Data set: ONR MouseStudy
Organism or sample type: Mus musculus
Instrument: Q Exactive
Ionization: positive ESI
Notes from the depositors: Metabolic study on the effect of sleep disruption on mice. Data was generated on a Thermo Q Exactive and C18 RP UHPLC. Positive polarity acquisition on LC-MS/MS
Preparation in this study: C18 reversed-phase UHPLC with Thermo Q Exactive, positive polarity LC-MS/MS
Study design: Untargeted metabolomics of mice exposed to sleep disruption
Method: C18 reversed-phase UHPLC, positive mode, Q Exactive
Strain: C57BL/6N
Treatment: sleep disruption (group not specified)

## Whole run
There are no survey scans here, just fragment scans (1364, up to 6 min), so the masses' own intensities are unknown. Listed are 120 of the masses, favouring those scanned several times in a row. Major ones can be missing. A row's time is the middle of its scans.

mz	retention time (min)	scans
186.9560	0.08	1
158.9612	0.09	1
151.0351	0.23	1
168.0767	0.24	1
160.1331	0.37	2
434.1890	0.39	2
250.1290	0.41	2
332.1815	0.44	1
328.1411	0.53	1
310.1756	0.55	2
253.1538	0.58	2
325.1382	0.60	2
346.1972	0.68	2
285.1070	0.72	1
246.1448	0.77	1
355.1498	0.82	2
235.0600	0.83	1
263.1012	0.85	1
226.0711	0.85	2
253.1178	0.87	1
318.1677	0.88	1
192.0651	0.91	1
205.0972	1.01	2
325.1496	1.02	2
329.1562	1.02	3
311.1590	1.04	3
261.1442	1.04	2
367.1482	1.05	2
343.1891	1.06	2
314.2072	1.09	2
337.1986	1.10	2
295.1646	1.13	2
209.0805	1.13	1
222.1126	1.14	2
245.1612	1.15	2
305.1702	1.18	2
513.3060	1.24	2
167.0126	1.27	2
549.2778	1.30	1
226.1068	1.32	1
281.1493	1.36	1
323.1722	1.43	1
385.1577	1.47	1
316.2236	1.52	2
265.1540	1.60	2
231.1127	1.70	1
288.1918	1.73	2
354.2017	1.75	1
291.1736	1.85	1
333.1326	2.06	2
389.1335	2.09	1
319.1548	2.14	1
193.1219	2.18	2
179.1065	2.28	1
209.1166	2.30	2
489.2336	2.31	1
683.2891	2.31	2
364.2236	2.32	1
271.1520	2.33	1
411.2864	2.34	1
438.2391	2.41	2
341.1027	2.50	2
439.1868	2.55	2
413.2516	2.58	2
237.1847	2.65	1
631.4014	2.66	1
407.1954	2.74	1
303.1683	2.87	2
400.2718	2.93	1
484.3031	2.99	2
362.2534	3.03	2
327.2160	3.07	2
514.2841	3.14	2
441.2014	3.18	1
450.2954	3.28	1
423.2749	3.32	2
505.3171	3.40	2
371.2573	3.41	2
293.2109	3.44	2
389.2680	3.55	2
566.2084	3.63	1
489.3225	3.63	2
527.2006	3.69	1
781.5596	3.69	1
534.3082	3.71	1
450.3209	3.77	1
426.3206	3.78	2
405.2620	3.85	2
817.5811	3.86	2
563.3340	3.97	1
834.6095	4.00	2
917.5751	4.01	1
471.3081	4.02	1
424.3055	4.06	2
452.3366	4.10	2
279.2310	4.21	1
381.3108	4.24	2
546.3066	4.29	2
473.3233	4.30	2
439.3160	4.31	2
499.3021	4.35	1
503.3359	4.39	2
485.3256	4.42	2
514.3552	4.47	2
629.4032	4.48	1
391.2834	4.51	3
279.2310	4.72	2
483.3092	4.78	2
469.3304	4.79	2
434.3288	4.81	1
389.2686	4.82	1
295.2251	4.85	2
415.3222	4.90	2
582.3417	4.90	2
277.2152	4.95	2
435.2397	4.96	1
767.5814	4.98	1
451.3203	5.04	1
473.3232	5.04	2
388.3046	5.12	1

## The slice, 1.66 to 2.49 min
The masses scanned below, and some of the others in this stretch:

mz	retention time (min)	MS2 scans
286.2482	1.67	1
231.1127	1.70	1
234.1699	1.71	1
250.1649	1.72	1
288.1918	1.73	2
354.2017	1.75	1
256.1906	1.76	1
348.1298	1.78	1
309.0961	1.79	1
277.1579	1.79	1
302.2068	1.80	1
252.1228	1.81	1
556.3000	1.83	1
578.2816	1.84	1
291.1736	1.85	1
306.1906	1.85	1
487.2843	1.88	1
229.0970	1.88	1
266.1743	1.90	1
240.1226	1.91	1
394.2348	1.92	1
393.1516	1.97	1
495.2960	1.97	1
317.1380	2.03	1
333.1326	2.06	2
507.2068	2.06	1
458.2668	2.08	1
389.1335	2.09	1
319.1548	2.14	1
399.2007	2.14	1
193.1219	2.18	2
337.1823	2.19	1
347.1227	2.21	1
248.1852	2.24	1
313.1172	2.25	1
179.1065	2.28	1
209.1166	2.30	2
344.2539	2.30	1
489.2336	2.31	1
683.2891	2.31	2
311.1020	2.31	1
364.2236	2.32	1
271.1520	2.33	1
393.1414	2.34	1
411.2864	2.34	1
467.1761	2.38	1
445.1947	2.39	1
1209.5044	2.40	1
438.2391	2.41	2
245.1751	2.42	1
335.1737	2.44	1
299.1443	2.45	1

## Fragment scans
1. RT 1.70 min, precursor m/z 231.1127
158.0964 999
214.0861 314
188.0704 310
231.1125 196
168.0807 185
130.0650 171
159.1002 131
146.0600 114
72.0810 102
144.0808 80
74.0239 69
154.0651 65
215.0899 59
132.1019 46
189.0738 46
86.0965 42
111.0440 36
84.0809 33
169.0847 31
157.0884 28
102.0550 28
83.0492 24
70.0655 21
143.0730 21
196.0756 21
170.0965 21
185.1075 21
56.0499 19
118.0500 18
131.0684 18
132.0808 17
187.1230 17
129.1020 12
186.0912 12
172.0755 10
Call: [M+H]+, C13H14N2O2, c1cccc2c3c([nH]c12)C(C)NC(C(=O)O)C3, Tetrahydroharman-3-carboxylic acid [level 2] Stereochemistry is not determined.
Peaks: 231.1125 C13H15N2O2+ precursor; 214.0861 C13H12NO2+ (loss of NH3); 196.0756 C13H10NO+ (loss of H2O + NH3); 188.0704 C11H10NO2+ (loss of C2H5N); 187.1230 C12H15N2+ (loss of CO2); 185.1075 C12H13N2+ (loss of CH2O2); 172.0755 C11H10NO+ (loss of C2H5NO); 170.0965 C12H12N+ (loss of CH3NO2); 168.0807 C12H10N+ (loss of CH5NO2); 158.0964 C11H12N+ (loss of C2H3NO2); 154.0651 C11H8N+ (loss of C2H7NO2); 146.0600 C9H8NO+ (loss of C4H7NO); 144.0808 C10H10N+ (loss of C3H5NO2); 132.0808 C9H10N+ (loss of C4H5NO2); 130.0650 C9H8N+ indolylmethyl (quinolinium); 102.0550 C4H8NO2+; 74.0239 C2H4NO2+; 56.0499 C3H6N+

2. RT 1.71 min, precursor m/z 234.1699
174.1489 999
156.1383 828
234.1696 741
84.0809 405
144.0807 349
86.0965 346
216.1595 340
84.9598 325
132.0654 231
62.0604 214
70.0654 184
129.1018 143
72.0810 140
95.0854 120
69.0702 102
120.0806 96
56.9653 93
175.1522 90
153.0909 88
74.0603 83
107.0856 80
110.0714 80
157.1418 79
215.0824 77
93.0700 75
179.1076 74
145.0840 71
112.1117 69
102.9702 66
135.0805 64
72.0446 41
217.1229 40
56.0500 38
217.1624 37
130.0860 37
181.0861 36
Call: Ion formula C11H24NO4+; adduct and structure open. Estimated probability 0.99.
Peaks: 234.1696 C11H24NO4+ precursor; 216.1595 C11H22NO3+ (loss of H2O); 174.1489 C9H20NO2+ (loss of C2H4O2); 156.1383 C9H18NO+ (loss of C2H6O3); 153.0909 C9H13O2+; 135.0805 C9H11O+; 132.0654 C5H10NO3+; 120.0806 C8H10N+; 112.1117 C7H14N+; 107.0856 C8H11+; 95.0854 C7H11+; 93.0700 C7H9+; 86.0965 C5H12N+; 84.0809 C5H10N+; 74.0603 C3H8NO+; 72.0810 C4H10N+; 72.0446 C3H6NO+; 70.0654 C4H8N+; 69.0702 C5H9+; 62.0604 C2H8NO+

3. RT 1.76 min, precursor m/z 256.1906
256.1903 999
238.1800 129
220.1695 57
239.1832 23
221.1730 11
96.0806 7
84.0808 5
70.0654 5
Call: C14H26NO3+; most likely C14H25NO3 as [M+H]+. No structure assigned. Estimated probability 0.89.
Peaks: 256.1903 C14H26NO3+ precursor; 238.1800 C14H24NO2+ (loss of H2O); 220.1695 C14H22NO+ (loss of 2 H2O); 96.0806 C6H10N+; 84.0808 C5H10N+

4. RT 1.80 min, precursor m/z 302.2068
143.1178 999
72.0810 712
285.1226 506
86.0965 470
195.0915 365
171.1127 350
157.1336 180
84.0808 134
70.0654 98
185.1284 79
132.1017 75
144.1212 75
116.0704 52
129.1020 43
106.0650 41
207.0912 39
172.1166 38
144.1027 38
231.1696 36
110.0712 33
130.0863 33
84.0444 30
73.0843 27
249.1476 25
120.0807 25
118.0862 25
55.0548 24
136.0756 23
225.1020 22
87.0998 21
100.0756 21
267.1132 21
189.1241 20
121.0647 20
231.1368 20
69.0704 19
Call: C14H28N3O4+; most likely C14H27N3O4 as [M+H]+. No structure assigned. Estimated probability 0.96.
Chance of each structure for C14H27N3O4 [M+H]+: 17% Ala-Val-Ile, CCC(C)C(NC(=O)C(NC(=O)C(C)N)C(C)C)C(=O)O; 12% Ala-Val-Leu, CC(C)CC(NC(=O)C(NC(=O)C(C)N)C(C)C)C(=O)O; 71% something else
Peaks: 185.1284 C9H17N2O2+; 171.1127 C8H15N2O2+; 157.1336 C8H17N2O+; 143.1178 C7H15N2O+; 132.1017 C6H14NO2+; 129.1020 C6H13N2O+; 116.0704 C5H10NO2+; 106.0650 C7H8N+; 86.0965 C5H12N+; 84.0808 C5H10N+; 72.0810 C4H10N+; 70.0654 C4H8N+

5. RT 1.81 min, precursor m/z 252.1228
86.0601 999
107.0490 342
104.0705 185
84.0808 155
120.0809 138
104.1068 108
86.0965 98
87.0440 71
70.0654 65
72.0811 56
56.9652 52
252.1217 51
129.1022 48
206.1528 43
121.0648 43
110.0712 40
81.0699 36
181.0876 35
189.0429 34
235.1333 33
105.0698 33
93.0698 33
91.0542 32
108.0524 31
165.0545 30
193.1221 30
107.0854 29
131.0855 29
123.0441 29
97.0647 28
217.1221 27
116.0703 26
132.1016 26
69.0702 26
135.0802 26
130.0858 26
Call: C13H18NO4+; most likely C13H17NO4 as [M+H]+. No structure assigned. Estimated probability 0.98.
Chance of each structure for C13H17NO4 [M+H]+: 17% O=C(O)CCCNC(=O)CCc1ccc(O)cc1 (in silico); 83% something else
Peaks: 252.1217 C13H18NO4+ precursor; 121.0648 C8H9O+; 120.0809 C8H10N+; 107.0490 C7H7O+; 104.1068 C5H14NO+; 104.0705 C4H10NO2+; 87.0440 C4H7O2+; 86.0965 C5H12N+; 86.0601 C4H8NO+; 84.0808 C5H10N+; 72.0811 C4H10N+; 70.0654 C4H8N+

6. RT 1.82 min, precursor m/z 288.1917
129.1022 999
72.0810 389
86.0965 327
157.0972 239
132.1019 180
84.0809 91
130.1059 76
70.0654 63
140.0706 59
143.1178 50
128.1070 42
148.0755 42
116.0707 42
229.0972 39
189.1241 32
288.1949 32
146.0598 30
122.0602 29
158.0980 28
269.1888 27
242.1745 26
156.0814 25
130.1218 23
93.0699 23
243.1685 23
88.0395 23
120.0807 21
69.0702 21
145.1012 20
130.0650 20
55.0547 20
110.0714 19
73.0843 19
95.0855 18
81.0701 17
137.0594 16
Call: C13H26N3O4+; most likely C13H25N3O4 as [M+H]+. No structure assigned. Estimated probability 0.96.
Chance of each structure for C13H25N3O4 [M+H]+: 32% Gly-Val-Leu, CC(C)CC(NC(=O)C(NC(=O)CN)C(C)C)C(=O)O; 7% Gly-Val-Ile, CCC(C)C(NC(=O)C(NC(=O)CN)C(C)C)C(=O)O; 61% something else
Peaks: 288.1949 C13H26N3O4+ precursor; 157.0972 C7H13N2O2+; 148.0755 C9H10NO+; 143.1178 C7H15N2O+; 140.0706 C7H10NO2+; 132.1019 C6H14NO2+; 129.1022 C6H13N2O+; 128.1070 C7H14NO+; 116.0707 C5H10NO2+; 86.0965 C5H12N+; 84.0809 C5H10N+; 72.0810 C4H10N+; 70.0654 C4H8N+

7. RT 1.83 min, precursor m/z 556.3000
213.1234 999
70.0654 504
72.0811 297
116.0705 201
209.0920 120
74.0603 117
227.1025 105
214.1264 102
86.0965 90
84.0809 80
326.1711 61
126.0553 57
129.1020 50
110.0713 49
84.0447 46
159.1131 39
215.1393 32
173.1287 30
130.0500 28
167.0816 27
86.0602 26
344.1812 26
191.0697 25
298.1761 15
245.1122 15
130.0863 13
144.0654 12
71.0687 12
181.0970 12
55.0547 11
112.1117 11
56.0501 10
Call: C25H42N5O9+; most likely C25H41N5O9 as [M+H]+. No structure assigned. Estimated probability 0.99. Likely class: Polypeptides.
Chance of each structure for C25H41N5O9 [M+H]+: 20% CC(=O)NC(C(=O)NC(C(=O)NC(C(=O)N1CCCC1C(=O)N1CCCC1C(=O)O)C(C)C)C(C)O)C(C)O (in silico); 80% something else
Peaks: 326.1711 C15H24N3O5+; 227.1025 C10H15N2O4+; 213.1234 C10H17N2O3+; 209.0920 C10H13N2O3+; 129.1020 C6H13N2O+; 126.0553 C6H8NO2+; 116.0705 C5H10NO2+; 110.0713 C5H8N3+; 86.0965 C5H12N+; 84.0809 C5H10N+; 84.0447 C4H6NO+; 74.0603 C3H8NO+; 72.0811 C4H10N+; 70.0654 C4H8N+

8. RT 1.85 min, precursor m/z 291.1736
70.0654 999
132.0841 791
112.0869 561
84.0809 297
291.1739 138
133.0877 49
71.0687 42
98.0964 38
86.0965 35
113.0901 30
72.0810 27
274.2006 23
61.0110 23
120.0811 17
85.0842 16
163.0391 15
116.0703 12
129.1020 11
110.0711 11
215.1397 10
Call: C13H27N2O3S+; most likely C13H26N2O3S as [M+H]+. No structure assigned. Estimated probability 0.96. Likely class: Carboxylic acids and derivatives.
Peaks: 291.1739 C13H27N2O3S+ precursor; 132.0841 C6H14NS+; 84.0809 C5H10N+; 70.0654 C4H8N+

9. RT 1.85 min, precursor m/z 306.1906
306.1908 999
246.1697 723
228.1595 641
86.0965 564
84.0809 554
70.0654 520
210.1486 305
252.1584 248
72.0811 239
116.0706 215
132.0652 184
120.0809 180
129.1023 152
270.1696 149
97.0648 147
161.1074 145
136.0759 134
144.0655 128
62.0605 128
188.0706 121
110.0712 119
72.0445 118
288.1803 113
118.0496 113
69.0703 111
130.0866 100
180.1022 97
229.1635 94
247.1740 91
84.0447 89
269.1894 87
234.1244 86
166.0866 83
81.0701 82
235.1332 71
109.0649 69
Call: C14H28NO6+; most likely C14H27NO6 as [M+H]+. No structure assigned. Estimated probability 0.87.
Peaks: 306.1908 C14H28NO6+ precursor; 288.1803 C14H26NO5+ (loss of H2O); 270.1696 C14H24NO4+ (loss of 2 H2O); 252.1584 C14H22NO3+ (loss of 3 H2O); 246.1697 C12H24NO4+ (loss of C2H4O2); 235.1332 C14H19O3+; 234.1244 C14H18O3+•; 228.1595 C12H22NO3+ (loss of C2H6O3); 210.1486 C12H20NO2+; 166.0866 C9H12NO2+; 144.0655 C6H10NO3+; 136.0759 C8H10NO+; 132.0652 C5H10NO3+; 130.0866 C6H12NO2+; 120.0809 C8H10N+; 118.0496 C4H8NO3+; 116.0706 C5H10NO2+; 109.0649 C7H9O+; 97.0648 C6H9O+; 86.0965 C5H12N+; 84.0809 C5H10N+; 84.0447 C4H6NO+; 81.0701 C6H9+; 72.0811 C4H10N+; 72.0445 C3H6NO+; 70.0654 C4H8N+; 69.0703 C5H9+; 62.0605 C2H8NO+

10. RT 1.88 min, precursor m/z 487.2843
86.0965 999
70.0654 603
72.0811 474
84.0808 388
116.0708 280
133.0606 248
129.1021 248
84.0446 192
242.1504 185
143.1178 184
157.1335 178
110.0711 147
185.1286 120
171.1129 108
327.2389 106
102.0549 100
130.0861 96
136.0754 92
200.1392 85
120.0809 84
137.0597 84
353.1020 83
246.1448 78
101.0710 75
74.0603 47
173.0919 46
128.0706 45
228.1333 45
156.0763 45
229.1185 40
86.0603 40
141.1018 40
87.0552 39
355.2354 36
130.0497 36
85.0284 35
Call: C21H39N6O7+; most likely C21H38N6O7 as [M+H]+. No structure assigned. A better scan would help confirm this. Estimated probability 0.89.
Peaks: 327.2389 C16H31N4O3+; 246.1448 C10H20N3O4+; 242.1504 C11H20N3O3+; 228.1333 C10H18N3O3+; 200.1392 C9H18N3O2+; 185.1286 C9H17N2O2+; 173.0919 C7H13N2O3+; 171.1129 C8H15N2O2+; 157.1335 C8H17N2O+; 156.0763 C6H10N3O2+; 143.1178 C7H15N2O+; 137.0597 C8H9O2+; 136.0754 C8H10NO+; 133.0606 C4H9N2O3+; 130.0861 C6H12NO2+; 129.1021 C6H13N2O+; 128.0706 C6H10NO2+; 120.0809 C8H10N+; 116.0708 C5H10NO2+; 110.0711 C5H8N3+; 102.0549 C4H8NO2+; 101.0710 C4H9N2O+; 86.0965 C5H12N+; 84.0808 C5H10N+; 84.0446 C4H6NO+; 74.0603 C3H8NO+; 72.0811 C4H10N+; 70.0654 C4H8N+

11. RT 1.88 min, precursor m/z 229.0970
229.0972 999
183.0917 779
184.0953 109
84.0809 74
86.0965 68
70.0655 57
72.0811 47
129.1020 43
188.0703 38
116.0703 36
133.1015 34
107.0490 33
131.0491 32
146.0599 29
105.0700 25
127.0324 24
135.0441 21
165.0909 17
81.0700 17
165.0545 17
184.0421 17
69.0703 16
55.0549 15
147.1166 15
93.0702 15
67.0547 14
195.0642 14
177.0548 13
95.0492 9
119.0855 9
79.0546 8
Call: Tentative composition C13H13N2O2+. Estimated probability 0.76.
Chance of each structure for C13H12N2O2 [M+H]+: 32% CC1=NC(C(=O)O)Cc2c1[nH]c1ccccc21; 68% something else
Peaks: 229.0972 C13H13N2O2+ precursor; 188.0703 C11H10NO2+ (loss of C2H3N); 183.0917 C12H11N2+ (loss of CH2O2); 131.0491 C9H7O+ (loss of C4H6N2O); 107.0490 C7H7O+; 70.0655 C4H8N+

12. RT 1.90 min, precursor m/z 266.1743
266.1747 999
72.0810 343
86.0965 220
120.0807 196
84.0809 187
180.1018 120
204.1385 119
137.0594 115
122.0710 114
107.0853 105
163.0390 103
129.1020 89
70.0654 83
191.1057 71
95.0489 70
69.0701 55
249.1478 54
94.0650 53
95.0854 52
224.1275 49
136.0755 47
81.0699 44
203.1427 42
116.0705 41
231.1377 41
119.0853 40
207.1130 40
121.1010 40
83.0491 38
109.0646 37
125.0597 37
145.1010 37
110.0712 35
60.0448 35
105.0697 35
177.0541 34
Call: Ion formula C15H24NO3+; adduct and structure open. Estimated probability 0.99.
Peaks: 266.1747 C15H24NO3+ precursor; 249.1478 C15H21O3+ (loss of NH3); 231.1377 C15H19O2+ (loss of H2O + NH3); 224.1275 C12H18NO3+ (loss of C3H6); 204.1385 C13H18NO+ (loss of C2H6O2); 203.1427 C14H19O+ (loss of CH5NO2); 191.1057 C12H15O2+ (loss of C3H9NO); 180.1018 C10H14NO2+ (loss of C5H10O); 145.1010 C11H13+; 137.0594 C8H9O2+; 136.0755 C8H10NO+; 125.0597 C7H9O2+; 120.0807 C8H10N+; 119.0853 C9H11+; 116.0705 C5H10NO2+; 109.0646 C7H9O+; 107.0853 C8H11+; 105.0697 C8H9+; 95.0854 C7H11+; 95.0489 C6H7O+; 94.0650 C6H8N+; 86.0965 C5H12N+; 84.0809 C5H10N+; 83.0491 C5H7O+; 81.0699 C6H9+; 72.0810 C4H10N+; 70.0654 C4H8N+; 69.0701 C5H9+; 60.0448 C2H6NO+

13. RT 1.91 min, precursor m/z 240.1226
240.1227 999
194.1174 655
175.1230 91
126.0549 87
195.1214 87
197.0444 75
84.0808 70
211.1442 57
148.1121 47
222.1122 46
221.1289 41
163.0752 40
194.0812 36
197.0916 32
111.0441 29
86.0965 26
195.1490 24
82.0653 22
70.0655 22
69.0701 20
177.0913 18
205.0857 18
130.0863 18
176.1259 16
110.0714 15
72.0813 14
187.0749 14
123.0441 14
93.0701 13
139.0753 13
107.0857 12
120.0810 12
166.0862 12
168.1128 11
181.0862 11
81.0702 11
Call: C12H18NO4+; most likely C12H17NO4 as [M+H]+. No structure assigned. Estimated probability 0.97.
Peaks: 240.1227 C12H18NO4+ precursor; 222.1122 C12H16NO3+ (loss of H2O); 194.1174 C11H16NO2+ (loss of CH2O2); 194.0812 C10H12NO3+ (loss of C2H6O); 163.0752 C10H11O2+ (loss of C2H7NO2); 148.1121 C10H14N+ (loss of C2H4O4); 126.0549 C6H8NO2+; 111.0441 C6H7O2+; 84.0808 C5H10N+

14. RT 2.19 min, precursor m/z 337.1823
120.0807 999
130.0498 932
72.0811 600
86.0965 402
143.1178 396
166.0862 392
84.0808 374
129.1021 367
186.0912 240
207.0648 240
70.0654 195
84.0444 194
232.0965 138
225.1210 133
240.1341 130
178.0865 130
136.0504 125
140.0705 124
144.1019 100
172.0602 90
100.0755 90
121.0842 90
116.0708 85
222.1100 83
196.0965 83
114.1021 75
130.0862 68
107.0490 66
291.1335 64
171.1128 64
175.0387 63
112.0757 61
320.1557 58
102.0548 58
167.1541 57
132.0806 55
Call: Fragments with one fitting formula: 132.0806 C9H10N+, 130.0498 C5H8NO3+, 120.0807 C8H10N+, 116.0708 C5H10NO2+, 114.1021 C5H12N3+, 102.0548 C4H8NO2+, 86.0965 C5H12N+, 84.0808 C5H10N+, 84.0444 C4H6NO+, 72.0811 C4H10N+, 70.0654 C4H8N+. Possible markers: 120.0807 (phenylalanine immonium), 86.0965 (leucine or isoleucine immonium), 84.0808 (lysine or pipecolate immonium). No formula scored well. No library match.

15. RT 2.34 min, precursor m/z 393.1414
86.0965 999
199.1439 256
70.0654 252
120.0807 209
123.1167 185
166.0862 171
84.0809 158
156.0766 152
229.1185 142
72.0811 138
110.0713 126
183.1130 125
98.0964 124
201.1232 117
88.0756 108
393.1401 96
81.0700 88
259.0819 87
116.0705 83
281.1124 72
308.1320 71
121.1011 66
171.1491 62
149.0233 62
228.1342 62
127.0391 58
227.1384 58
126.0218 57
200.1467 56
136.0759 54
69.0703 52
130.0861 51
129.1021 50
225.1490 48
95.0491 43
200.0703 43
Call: Fragments with one fitting formula: 136.0759 C8H10NO+, 123.1167 C9H15+, 120.0807 C8H10N+, 116.0705 C5H10NO2+, 98.0964 C6H12N+, 88.0756 C4H10NO+, 86.0965 C5H12N+, 84.0809 C5H10N+, 81.0700 C6H9+, 72.0811 C4H10N+, 70.0654 C4H8N+, 69.0703 C5H9+. Possible markers: 120.0807 (phenylalanine immonium), 86.0965 (leucine or isoleucine immonium), 84.0809 (lysine or pipecolate immonium). Candidate ion formulas, none certain: C20H20F3N2O3+ 0.39. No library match.

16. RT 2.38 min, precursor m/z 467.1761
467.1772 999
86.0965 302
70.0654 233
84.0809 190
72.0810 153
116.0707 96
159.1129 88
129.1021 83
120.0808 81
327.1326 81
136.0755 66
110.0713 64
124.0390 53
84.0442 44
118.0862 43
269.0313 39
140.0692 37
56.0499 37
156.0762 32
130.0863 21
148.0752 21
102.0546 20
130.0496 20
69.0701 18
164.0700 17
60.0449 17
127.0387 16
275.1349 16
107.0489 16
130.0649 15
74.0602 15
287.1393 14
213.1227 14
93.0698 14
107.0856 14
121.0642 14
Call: Fragments with one fitting formula: 156.0762 C6H10N3O2+, 130.0496 C5H8NO3+, 120.0808 C8H10N+, 118.0862 C5H12NO2+, 116.0707 C5H10NO2+, 102.0546 C4H8NO2+, 86.0965 C5H12N+, 84.0809 C5H10N+, 84.0442 C4H6NO+, 72.0810 C4H10N+, 70.0654 C4H8N+, 69.0701 C5H9+, 60.0449 C2H6NO+, 56.0499 C3H6N+. Possible markers: 120.0808 (phenylalanine immonium), 86.0965 (leucine or isoleucine immonium), 84.0809 (lysine or pipecolate immonium). Candidate ion formulas, none certain: C20H27N4O9+ 0.10. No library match.

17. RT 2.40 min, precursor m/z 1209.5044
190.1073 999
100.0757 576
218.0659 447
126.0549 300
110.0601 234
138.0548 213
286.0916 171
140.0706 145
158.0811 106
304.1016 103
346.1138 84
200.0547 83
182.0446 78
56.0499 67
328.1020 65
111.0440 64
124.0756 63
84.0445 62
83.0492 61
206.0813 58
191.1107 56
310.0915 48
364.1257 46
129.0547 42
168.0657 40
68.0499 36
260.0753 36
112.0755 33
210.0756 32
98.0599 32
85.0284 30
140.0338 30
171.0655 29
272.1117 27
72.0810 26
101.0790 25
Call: Fragments with one fitting formula: 84.0445 C4H6NO+, 56.0499 C3H6N+. No formula scored well. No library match.

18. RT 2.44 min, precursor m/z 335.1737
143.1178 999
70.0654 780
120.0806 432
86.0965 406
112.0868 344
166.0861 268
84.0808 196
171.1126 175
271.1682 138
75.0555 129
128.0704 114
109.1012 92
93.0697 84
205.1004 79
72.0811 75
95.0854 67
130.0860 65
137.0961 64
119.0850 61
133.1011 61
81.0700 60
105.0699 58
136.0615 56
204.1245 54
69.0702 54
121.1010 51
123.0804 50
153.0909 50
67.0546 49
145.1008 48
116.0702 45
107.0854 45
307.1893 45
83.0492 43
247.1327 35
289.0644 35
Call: Fragments with one fitting formula: 120.0806 C8H10N+, 119.0850 C9H11+, 109.1012 C8H13+, 105.0699 C8H9+, 95.0854 C7H11+, 93.0697 C7H9+, 86.0965 C5H12N+, 84.0808 C5H10N+, 81.0700 C6H9+, 75.0555 C2H7N2O+, 72.0811 C4H10N+, 70.0654 C4H8N+, 69.0702 C5H9+. Possible markers: 120.0806 (phenylalanine immonium), 86.0965 (leucine or isoleucine immonium), 84.0808 (lysine or pipecolate immonium). Candidate ion formulas, none certain: C21H23N2O2+ 0.08. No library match.

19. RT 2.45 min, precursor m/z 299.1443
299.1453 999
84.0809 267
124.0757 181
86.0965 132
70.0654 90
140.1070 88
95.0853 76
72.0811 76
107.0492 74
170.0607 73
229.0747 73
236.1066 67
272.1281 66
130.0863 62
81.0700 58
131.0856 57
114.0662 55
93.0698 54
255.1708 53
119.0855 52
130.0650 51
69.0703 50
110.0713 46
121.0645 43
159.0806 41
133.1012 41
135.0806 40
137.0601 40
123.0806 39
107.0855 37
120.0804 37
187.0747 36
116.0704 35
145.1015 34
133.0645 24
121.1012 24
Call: Fragments with one fitting formula: 145.1015 C11H13+, 135.0806 C9H11O+, 131.0856 C10H11+, 119.0855 C9H11+, 116.0704 C5H10NO2+, 107.0855 C8H11+, 95.0853 C7H11+, 93.0698 C7H9+, 86.0965 C5H12N+, 84.0809 C5H10N+, 81.0700 C6H9+, 72.0811 C4H10N+, 70.0654 C4H8N+, 69.0703 C5H9+. Possible markers: 86.0965 (leucine or isoleucine immonium), 84.0809 (lysine or pipecolate immonium), 70.0654 (proline immonium). No formula scored well. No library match.

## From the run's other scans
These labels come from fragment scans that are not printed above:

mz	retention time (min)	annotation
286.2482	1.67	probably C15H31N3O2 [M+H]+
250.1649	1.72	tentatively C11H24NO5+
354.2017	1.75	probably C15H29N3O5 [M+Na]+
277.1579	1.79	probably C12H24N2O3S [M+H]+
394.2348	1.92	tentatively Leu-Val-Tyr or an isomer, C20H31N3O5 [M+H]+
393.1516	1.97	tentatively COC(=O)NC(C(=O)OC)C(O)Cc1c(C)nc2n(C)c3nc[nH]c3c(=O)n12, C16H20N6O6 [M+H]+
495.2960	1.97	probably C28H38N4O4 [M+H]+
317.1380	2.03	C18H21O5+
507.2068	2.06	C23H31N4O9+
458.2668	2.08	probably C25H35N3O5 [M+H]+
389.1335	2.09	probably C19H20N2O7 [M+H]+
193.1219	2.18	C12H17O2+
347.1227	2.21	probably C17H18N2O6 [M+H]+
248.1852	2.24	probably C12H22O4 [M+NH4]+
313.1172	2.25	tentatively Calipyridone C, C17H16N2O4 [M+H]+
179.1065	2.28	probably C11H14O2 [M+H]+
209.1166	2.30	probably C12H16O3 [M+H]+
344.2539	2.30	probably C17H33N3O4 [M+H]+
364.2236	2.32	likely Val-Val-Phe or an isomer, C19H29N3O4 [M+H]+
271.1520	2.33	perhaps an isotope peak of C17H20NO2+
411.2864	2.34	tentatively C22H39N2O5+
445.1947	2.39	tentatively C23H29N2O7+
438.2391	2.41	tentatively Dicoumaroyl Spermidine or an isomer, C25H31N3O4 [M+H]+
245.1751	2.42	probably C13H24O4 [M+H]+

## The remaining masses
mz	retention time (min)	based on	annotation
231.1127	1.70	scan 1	putatively Tetrahydroharman-3-carboxylic acid, C13H14N2O2 [M+H]+
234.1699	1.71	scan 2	C11H24NO4+
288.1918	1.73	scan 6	probably C13H25N3O4 [M+H]+
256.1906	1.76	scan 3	probably C14H25NO3 [M+H]+
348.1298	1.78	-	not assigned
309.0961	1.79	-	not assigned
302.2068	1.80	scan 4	probably C14H27N3O4 [M+H]+
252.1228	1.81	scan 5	probably C13H17NO4 [M+H]+
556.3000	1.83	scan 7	probably C25H41N5O9 [M+H]+
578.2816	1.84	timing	probably [M+Na]+ of the molecule that gives 556.3000 (C25H41N5O9)
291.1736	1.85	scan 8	probably C13H26N2O3S [M+H]+
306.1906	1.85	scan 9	probably C14H27NO6 [M+H]+
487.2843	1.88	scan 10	probably C21H38N6O7 [M+H]+
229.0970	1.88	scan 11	tentatively C13H13N2O2+
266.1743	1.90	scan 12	C15H24NO3+
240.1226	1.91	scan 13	probably C12H17NO4 [M+H]+
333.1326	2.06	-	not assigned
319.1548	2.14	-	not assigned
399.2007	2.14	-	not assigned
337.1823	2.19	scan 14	not assigned
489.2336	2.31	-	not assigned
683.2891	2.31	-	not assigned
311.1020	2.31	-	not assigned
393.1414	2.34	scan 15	not assigned
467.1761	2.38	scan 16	not assigned
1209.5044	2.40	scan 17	not assigned
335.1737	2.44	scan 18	not assigned
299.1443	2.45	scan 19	not assigned

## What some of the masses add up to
- At 1.83 min, 2 masses probably come from one molecule, C25H41N5O9: 556.3000 [M+H]+ and 578.2816 [M+Na]+.